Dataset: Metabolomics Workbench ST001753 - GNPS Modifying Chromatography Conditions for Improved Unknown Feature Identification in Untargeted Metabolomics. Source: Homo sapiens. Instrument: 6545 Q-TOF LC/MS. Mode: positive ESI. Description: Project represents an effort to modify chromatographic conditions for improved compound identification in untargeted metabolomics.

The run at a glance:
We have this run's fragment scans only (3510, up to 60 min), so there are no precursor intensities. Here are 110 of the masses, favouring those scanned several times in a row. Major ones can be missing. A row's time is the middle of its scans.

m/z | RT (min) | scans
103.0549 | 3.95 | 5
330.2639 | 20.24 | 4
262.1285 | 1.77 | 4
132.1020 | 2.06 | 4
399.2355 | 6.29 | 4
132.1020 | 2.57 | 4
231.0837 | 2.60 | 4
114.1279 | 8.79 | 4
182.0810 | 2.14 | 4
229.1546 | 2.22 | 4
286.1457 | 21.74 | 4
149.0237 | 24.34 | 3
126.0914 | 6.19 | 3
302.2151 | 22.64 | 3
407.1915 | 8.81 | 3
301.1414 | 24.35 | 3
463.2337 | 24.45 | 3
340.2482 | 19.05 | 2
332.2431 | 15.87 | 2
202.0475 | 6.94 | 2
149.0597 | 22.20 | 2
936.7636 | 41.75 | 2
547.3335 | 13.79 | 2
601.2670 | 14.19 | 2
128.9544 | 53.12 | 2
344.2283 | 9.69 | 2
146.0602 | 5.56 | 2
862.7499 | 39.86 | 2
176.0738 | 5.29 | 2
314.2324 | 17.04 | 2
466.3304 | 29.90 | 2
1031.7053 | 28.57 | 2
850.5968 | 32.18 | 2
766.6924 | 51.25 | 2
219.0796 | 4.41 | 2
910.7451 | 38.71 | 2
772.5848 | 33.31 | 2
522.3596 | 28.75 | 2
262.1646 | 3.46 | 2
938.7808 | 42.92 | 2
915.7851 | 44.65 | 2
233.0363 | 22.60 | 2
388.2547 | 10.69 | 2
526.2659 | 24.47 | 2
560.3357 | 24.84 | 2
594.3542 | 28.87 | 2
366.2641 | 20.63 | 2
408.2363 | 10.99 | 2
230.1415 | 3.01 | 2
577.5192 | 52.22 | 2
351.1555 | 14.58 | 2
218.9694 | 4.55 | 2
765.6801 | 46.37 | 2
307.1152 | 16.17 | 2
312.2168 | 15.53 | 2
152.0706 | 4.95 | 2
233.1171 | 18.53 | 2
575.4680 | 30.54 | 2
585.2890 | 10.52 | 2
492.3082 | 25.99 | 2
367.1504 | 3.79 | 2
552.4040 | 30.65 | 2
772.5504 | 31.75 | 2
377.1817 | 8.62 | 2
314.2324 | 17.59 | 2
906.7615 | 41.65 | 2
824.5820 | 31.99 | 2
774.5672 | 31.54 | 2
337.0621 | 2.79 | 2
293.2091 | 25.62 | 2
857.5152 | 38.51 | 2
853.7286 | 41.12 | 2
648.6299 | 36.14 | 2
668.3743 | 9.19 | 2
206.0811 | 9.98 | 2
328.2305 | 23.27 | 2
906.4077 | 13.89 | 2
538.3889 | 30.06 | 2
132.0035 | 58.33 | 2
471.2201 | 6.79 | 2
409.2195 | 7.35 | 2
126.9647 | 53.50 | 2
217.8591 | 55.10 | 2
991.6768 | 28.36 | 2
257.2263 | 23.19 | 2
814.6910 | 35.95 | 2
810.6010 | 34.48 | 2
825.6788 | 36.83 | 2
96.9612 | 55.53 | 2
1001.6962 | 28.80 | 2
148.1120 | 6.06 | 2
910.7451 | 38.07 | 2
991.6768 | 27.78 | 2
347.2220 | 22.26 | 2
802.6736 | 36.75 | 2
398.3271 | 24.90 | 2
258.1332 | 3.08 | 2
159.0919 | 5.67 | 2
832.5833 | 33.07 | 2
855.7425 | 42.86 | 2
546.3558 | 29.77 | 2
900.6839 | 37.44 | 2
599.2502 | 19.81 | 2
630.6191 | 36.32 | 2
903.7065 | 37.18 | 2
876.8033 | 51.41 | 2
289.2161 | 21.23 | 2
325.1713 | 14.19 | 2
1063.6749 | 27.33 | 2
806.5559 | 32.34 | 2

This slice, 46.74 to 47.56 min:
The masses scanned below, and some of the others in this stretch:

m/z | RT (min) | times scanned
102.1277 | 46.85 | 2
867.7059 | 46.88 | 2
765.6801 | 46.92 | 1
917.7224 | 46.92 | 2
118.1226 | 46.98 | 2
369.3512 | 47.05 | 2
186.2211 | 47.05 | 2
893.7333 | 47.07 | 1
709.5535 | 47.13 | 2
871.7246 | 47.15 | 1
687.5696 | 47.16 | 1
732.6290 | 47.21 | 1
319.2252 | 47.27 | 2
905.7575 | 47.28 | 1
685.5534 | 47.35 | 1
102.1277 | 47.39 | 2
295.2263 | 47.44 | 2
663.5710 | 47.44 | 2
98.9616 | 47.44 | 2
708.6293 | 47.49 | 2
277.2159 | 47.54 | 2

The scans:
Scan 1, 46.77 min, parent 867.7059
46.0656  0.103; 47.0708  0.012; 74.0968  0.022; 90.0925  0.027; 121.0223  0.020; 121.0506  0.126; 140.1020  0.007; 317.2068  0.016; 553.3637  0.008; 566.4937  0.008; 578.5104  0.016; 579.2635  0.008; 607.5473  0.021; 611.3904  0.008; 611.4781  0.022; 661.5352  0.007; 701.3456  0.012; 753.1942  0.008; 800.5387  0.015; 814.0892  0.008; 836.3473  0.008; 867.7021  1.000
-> Small ions: 74.0968 C4H12N+, 46.0656 C2H8N+. No formula scored well. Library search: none.

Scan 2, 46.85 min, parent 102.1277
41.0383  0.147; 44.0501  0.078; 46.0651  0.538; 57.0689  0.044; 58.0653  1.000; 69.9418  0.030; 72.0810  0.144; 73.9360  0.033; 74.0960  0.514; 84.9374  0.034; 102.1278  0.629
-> [M+H]+ of C6H15N, probably Triethylamine, CCN(CC)CC.
Chance of each structure for C6H15N [M+H]+: Triethylamine, CCN(CC)CC, p=80% | none of these, p=20%
Annotated peaks: 102.1278 = C6H16N+ (precursor) | 74.0960 = C4H12N+ (C2H4 lost) | 72.0810 = C4H10N+ (C2H6 lost) | 58.0653 = C3H8N+ (C3H8 lost) | 57.0689 = C4H9+ (C2H7N lost) | 46.0651 = C2H8N+ (C4H8 lost) | 44.0501 = C2H6N+ (C4H10 lost) | 41.0383 = C3H5+

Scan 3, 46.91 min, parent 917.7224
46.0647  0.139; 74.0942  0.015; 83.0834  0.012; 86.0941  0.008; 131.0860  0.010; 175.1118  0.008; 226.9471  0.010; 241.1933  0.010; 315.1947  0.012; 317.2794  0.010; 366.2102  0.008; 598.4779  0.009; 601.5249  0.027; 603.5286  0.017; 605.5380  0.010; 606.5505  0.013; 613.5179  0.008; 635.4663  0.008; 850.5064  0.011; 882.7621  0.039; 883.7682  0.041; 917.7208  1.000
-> Small ions: 131.0860 C10H11+, 46.0647 C2H8N+. No formula scored well. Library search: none.

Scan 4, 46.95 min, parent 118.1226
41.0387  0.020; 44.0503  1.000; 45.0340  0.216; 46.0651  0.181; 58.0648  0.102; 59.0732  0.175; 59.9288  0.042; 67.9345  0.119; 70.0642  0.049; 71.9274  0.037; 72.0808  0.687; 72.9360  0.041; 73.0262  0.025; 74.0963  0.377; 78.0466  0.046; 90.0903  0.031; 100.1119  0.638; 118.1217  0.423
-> Level 2: N,N-Diethylethanolamine | C6H15NO | [M+H]+ | CCN(CC)CCO.
Annotated peaks: 118.1217 = C6H16NO+ (precursor) | 100.1119 = C6H14N+ (H2O lost) | 74.0963 = C4H12N+ (C2H4O lost) | 72.0808 = C4H10N+ (C2H6O lost) | 70.0642 = C4H8N+ | 58.0648 = C3H8N+ (C3H8O lost) | 46.0651 = C2H8N+ (C4H8O lost) | 45.0340 = C2H5O+ (C4H11N lost) | 44.0503 = C2H6N+ (C4H10O lost)

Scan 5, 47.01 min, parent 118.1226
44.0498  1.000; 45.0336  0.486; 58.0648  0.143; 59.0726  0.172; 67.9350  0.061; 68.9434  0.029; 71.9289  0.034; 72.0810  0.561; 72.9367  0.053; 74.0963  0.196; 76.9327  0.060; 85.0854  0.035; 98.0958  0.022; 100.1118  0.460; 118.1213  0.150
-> N,N-Diethylethanolamine, C6H15NO, [M+H]+, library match (level 2). SMILES CCN(CC)CCO.
Annotated peaks: 118.1213 = C6H16NO+ (precursor) | 100.1118 = C6H14N+ (H2O lost) | 74.0963 = C4H12N+ (C2H4O lost) | 72.0810 = C4H10N+ (C2H6O lost) | 58.0648 = C3H8N+ (C3H8O lost) | 45.0336 = C2H5O+ (C4H11N lost) | 44.0498 = C2H6N+ (C4H10O lost)

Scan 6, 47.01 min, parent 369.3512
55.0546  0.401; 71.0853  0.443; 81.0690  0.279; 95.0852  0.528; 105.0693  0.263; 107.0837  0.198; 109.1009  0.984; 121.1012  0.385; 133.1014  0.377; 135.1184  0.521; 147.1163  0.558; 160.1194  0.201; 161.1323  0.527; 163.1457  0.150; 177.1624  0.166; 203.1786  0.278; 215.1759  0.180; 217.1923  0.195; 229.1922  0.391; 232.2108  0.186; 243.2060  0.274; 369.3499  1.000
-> Ion formula C27H45+; adduct and structure open.
Annotated peaks: 369.3499 = C27H45+ (precursor) | 203.1786 = C15H23+ | 177.1624 = C13H21+ | 161.1323 = C12H17+ | 147.1163 = C11H15+ | 133.1014 = C10H13+ | 121.1012 = C9H13+ | 109.1009 = C8H13+ | 105.0693 = C8H9+ | 95.0852 = C7H11+ | 81.0690 = C6H9+ | 71.0853 = C5H11+ | 55.0546 = C4H7+

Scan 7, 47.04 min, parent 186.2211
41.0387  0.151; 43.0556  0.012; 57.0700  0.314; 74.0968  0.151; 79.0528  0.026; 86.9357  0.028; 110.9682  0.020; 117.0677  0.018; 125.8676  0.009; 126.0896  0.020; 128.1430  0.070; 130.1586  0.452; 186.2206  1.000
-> Ion formula C12H28N+; adduct and structure open.
Annotated peaks: 186.2206 = C12H28N+ (precursor) | 130.1586 = C8H20N+ (C4H8 lost) | 128.1430 = C8H18N+ (C4H10 lost) | 74.0968 = C4H12N+ | 57.0700 = C4H9+ | 41.0387 = C3H5+

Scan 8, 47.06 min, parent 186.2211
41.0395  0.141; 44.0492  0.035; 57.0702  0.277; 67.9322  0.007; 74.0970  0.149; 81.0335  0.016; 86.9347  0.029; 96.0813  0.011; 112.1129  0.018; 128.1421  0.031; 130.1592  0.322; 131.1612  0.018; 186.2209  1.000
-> Ion formula C12H28N+; adduct and structure open.
Annotated peaks: 186.2209 = C12H28N+ (precursor) | 130.1592 = C8H20N+ (C4H8 lost) | 128.1421 = C8H18N+ (C4H10 lost) | 74.0970 = C4H12N+ | 57.0702 = C4H9+ | 44.0492 = C2H6N+ | 41.0395 = C3H5+

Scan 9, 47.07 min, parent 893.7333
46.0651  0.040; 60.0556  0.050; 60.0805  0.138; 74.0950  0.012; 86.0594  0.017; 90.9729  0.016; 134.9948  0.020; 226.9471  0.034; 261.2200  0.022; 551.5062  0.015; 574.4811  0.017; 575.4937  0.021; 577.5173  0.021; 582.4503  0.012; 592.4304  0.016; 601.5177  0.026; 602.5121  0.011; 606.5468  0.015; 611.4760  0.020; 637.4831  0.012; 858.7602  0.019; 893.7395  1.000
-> Small ions: 86.0594 C4H8NO+, 60.0805 C3H10N+, 46.0651 C2H8N+. No formula scored well. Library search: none.

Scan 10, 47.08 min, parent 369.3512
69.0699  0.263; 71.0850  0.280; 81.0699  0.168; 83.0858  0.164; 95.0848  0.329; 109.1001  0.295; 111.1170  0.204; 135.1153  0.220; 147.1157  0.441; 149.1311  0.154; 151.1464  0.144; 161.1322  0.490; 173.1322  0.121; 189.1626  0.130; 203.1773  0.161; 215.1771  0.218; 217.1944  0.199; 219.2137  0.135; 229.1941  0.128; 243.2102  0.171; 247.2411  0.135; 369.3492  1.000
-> Ion formula C27H45+; adduct and structure open.
Annotated peaks: 369.3492 = C27H45+ (precursor) | 247.2411 = C18H31+ | 243.2102 = C18H27+ | 229.1941 = C17H25+ | 217.1944 = C16H25+ | 189.1626 = C14H21+ | 173.1322 = C13H17+ | 161.1322 = C12H17+ | 147.1157 = C11H15+ | 111.1170 = C8H15+ | 109.1001 = C8H13+ | 95.0848 = C7H11+ | 83.0858 = C6H11+ | 81.0699 = C6H9+ | 71.0850 = C5H11+ | 69.0699 = C5H9+

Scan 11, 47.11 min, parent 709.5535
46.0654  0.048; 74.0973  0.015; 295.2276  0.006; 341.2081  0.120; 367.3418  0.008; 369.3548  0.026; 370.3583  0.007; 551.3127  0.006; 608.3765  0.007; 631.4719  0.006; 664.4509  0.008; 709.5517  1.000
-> Small ions: 74.0973 C4H12N+, 46.0654 C2H8N+. No formula scored well. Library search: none.

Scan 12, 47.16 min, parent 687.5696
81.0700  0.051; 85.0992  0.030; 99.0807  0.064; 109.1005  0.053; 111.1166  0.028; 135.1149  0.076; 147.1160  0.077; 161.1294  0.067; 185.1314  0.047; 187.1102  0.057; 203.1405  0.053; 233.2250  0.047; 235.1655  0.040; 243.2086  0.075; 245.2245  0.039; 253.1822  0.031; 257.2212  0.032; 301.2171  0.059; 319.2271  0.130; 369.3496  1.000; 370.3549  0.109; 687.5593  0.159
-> Tentative composition C45H76NaO3+. The call may need more than this one scan.
Annotated peaks: 687.5593 = C45H76NaO3+ (precursor) | 319.2271 = C20H31O3+ | 301.2171 = C20H29O2+ | 235.1655 = C13H24NaO2+ | 203.1405 = C12H20NaO+ | 187.1102 = C13H15O+ | 185.1314 = C14H17+ | 147.1160 = C11H15+ | 109.1005 = C8H13+ | 99.0807 = C6H11O+ | 81.0700 = C6H9+

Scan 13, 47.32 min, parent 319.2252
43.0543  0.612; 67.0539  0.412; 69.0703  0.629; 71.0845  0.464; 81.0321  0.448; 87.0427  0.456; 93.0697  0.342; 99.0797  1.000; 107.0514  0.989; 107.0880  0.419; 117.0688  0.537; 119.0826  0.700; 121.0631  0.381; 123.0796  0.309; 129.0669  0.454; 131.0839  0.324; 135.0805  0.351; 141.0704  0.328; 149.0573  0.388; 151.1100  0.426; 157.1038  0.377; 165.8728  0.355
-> Tentatively the lipid FA 20:5;O (C20H30O3, [M+H]+). Some main peaks are unassigned, so the spectrum may be mixed.

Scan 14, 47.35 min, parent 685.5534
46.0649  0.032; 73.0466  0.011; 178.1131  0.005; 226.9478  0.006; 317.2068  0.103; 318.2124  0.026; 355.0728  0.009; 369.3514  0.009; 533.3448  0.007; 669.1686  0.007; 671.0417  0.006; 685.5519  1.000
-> Likely the lipid CE 18:3;O (C45H74O3, [M+Na]+).
Annotated peaks: 685.5519 = C45H74NaO3+ (precursor) | 369.3514 = C27H45+ | 317.2068 = C18H30NaO3+

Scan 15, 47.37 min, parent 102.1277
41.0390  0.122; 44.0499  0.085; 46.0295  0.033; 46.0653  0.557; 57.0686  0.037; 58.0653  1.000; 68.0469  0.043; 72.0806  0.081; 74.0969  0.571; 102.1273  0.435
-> [M+H]+ of C6H15N, probably Triethylamine, CCN(CC)CC. Likely class: Organonitrogen compounds.
Chance of each structure for C6H15N [M+H]+: Triethylamine, CCN(CC)CC, p=80% | none of these, p=20%
Annotated peaks: 102.1273 = C6H16N+ (precursor) | 74.0969 = C4H12N+ (C2H4 lost) | 72.0806 = C4H10N+ (C2H6 lost) | 58.0653 = C3H8N+ (C3H8 lost) | 46.0653 = C2H8N+ (C4H8 lost) | 44.0499 = C2H6N+ (C4H10 lost) | 41.0390 = C3H5+

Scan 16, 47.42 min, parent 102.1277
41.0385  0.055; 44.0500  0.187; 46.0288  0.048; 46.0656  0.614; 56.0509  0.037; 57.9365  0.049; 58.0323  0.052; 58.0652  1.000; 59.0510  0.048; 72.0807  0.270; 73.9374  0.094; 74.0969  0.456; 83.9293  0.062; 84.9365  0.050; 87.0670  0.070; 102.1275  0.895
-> [M+H]+ of C6H15N, probably Triethylamine, CCN(CC)CC. Likely class: Organonitrogen compounds.
Chance of each structure for C6H15N [M+H]+: Triethylamine, CCN(CC)CC, p=80% | none of these, p=20%
Annotated peaks: 102.1275 = C6H16N+ (precursor) | 74.0969 = C4H12N+ (C2H4 lost) | 72.0807 = C4H10N+ (C2H6 lost) | 58.0652 = C3H8N+ (C3H8 lost) | 46.0656 = C2H8N+ (C4H8 lost) | 44.0500 = C2H6N+ (C4H10 lost) | 41.0385 = C3H5+

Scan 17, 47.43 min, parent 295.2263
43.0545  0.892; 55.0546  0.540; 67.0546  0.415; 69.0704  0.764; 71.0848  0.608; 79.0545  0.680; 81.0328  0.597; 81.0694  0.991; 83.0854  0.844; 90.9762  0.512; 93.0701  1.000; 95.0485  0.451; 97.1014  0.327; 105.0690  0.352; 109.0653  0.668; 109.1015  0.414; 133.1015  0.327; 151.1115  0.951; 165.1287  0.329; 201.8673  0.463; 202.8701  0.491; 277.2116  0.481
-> Ion formula C18H31O3+; adduct and structure open.
Annotated peaks: 151.1115 = C10H15O+ | 133.1015 = C10H13+ | 109.1015 = C8H13+ | 109.0653 = C7H9O+ | 105.0690 = C8H9+ | 97.1014 = C7H13+ | 95.0485 = C6H7O+ | 93.0701 = C7H9+ | 83.0854 = C6H11+ | 81.0694 = C6H9+ | 81.0328 = C5H5O+ | 79.0545 = C6H7+ | 71.0848 = C5H11+ | 69.0704 = C5H9+ | 67.0546 = C5H7+ | 55.0546 = C4H7+ | 43.0545 = C3H7+

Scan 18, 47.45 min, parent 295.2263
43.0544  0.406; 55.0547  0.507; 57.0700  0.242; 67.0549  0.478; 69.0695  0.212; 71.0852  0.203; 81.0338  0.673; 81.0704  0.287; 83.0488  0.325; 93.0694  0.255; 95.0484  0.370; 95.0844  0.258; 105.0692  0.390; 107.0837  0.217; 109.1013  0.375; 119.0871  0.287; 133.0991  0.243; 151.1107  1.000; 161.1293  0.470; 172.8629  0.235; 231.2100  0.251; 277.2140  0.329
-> Ion formula C18H31O3+; adduct and structure open. Likely class: Fatty Acyls.
Annotated peaks: 277.2140 = C18H29O2+ (H2O lost) | 231.2100 = C17H27+ (CH2O2 + H2O lost) | 151.1107 = C10H15O+ | 109.1013 = C8H13+ | 105.0692 = C8H9+ | 95.0844 = C7H11+ | 95.0484 = C6H7O+ | 93.0694 = C7H9+ | 83.0488 = C5H7O+ | 81.0704 = C6H9+ | 81.0338 = C5H5O+ | 71.0852 = C5H11+ | 69.0695 = C5H9+ | 67.0549 = C5H7+ | 57.0700 = C4H9+ | 55.0547 = C4H7+ | 43.0544 = C3H7+

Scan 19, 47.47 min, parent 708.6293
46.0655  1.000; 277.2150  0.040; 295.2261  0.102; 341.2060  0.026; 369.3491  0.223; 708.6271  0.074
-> Tentative formulas, best first: C47H82NO3+, score 0.80. If C47H82NO3+: assigned product ions: 369.3491 C27H45+, 295.2261 C18H31O3+, 277.2150 C18H29O2+. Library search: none.

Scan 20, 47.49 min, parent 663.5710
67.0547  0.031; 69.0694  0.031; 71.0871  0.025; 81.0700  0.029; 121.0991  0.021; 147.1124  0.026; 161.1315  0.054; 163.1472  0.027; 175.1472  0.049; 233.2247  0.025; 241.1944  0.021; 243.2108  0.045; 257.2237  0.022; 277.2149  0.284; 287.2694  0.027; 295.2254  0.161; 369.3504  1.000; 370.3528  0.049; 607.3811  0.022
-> Ion C45H75O3+, likely [M+H]+ of C45H74O3; structure open.
Chance of each structure for C45H74O3 [M+H]+: CCCCCc1oc(CCCCCCC(=O)OC2CCC3(C)C(=CCC4C3CCC3(C)C(C(C)CCCC(C)C)CCC43)C2)c(C)c1C, p=14% | none of these, p=86%
Annotated peaks: 369.3504 = C27H45+ | 295.2254 = C18H31O3+ | 277.2149 = C18H29O2+ | 243.2108 = C18H27+ | 175.1472 = C13H19+ | 161.1315 = C12H17+

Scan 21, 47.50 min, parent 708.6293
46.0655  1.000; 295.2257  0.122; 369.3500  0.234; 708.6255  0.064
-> Tentative formulas, best first: C47H82NO3+, score 0.75. If C47H82NO3+: assigned ions: 369.3500 C27H45+, 295.2257 C18H31O3+. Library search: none.

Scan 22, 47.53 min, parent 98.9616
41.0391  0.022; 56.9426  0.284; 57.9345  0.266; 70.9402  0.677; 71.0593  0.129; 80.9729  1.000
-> Likely inorganic or metal-containing ion.

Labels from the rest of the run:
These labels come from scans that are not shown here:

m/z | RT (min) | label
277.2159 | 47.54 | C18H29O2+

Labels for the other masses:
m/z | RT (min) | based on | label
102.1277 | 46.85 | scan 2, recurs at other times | likely Triethylamine, C6H15N [M+H]+, usually a lab contaminant (perhaps background, or a peak's tail)
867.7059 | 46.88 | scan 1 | not assigned
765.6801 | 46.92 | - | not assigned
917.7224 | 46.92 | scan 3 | not assigned
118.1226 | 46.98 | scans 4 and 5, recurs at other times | putatively N,N-Diethylethanolamine, C6H15NO [M+H]+, usually a lab contaminant (perhaps background, or a peak's tail)
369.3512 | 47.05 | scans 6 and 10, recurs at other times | C27H45+ (perhaps background, or a peak's tail)
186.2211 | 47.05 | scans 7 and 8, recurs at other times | C12H28N+ (perhaps background, or a peak's tail)
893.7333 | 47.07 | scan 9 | not assigned
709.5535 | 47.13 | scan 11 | not assigned
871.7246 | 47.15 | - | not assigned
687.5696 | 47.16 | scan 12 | tentatively C45H76NaO3+
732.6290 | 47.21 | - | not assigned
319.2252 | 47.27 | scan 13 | tentatively FA 20:5;O, C20H30O3 [M+H]+ (the spectrum may be mixed)
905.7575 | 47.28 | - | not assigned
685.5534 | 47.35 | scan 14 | likely CE 18:3;O, C45H74O3 [M+Na]+
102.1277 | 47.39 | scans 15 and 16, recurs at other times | likely Triethylamine, C6H15N [M+H]+, usually a lab contaminant (perhaps background, or a peak's tail)
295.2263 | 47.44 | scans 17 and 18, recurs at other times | C18H31O3+ (perhaps background, or a peak's tail)
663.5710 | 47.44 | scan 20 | probably C45H74O3 [M+H]+
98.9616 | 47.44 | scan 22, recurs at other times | probably an inorganic or metal-containing ion (perhaps background, or a peak's tail)
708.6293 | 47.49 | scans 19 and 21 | not assigned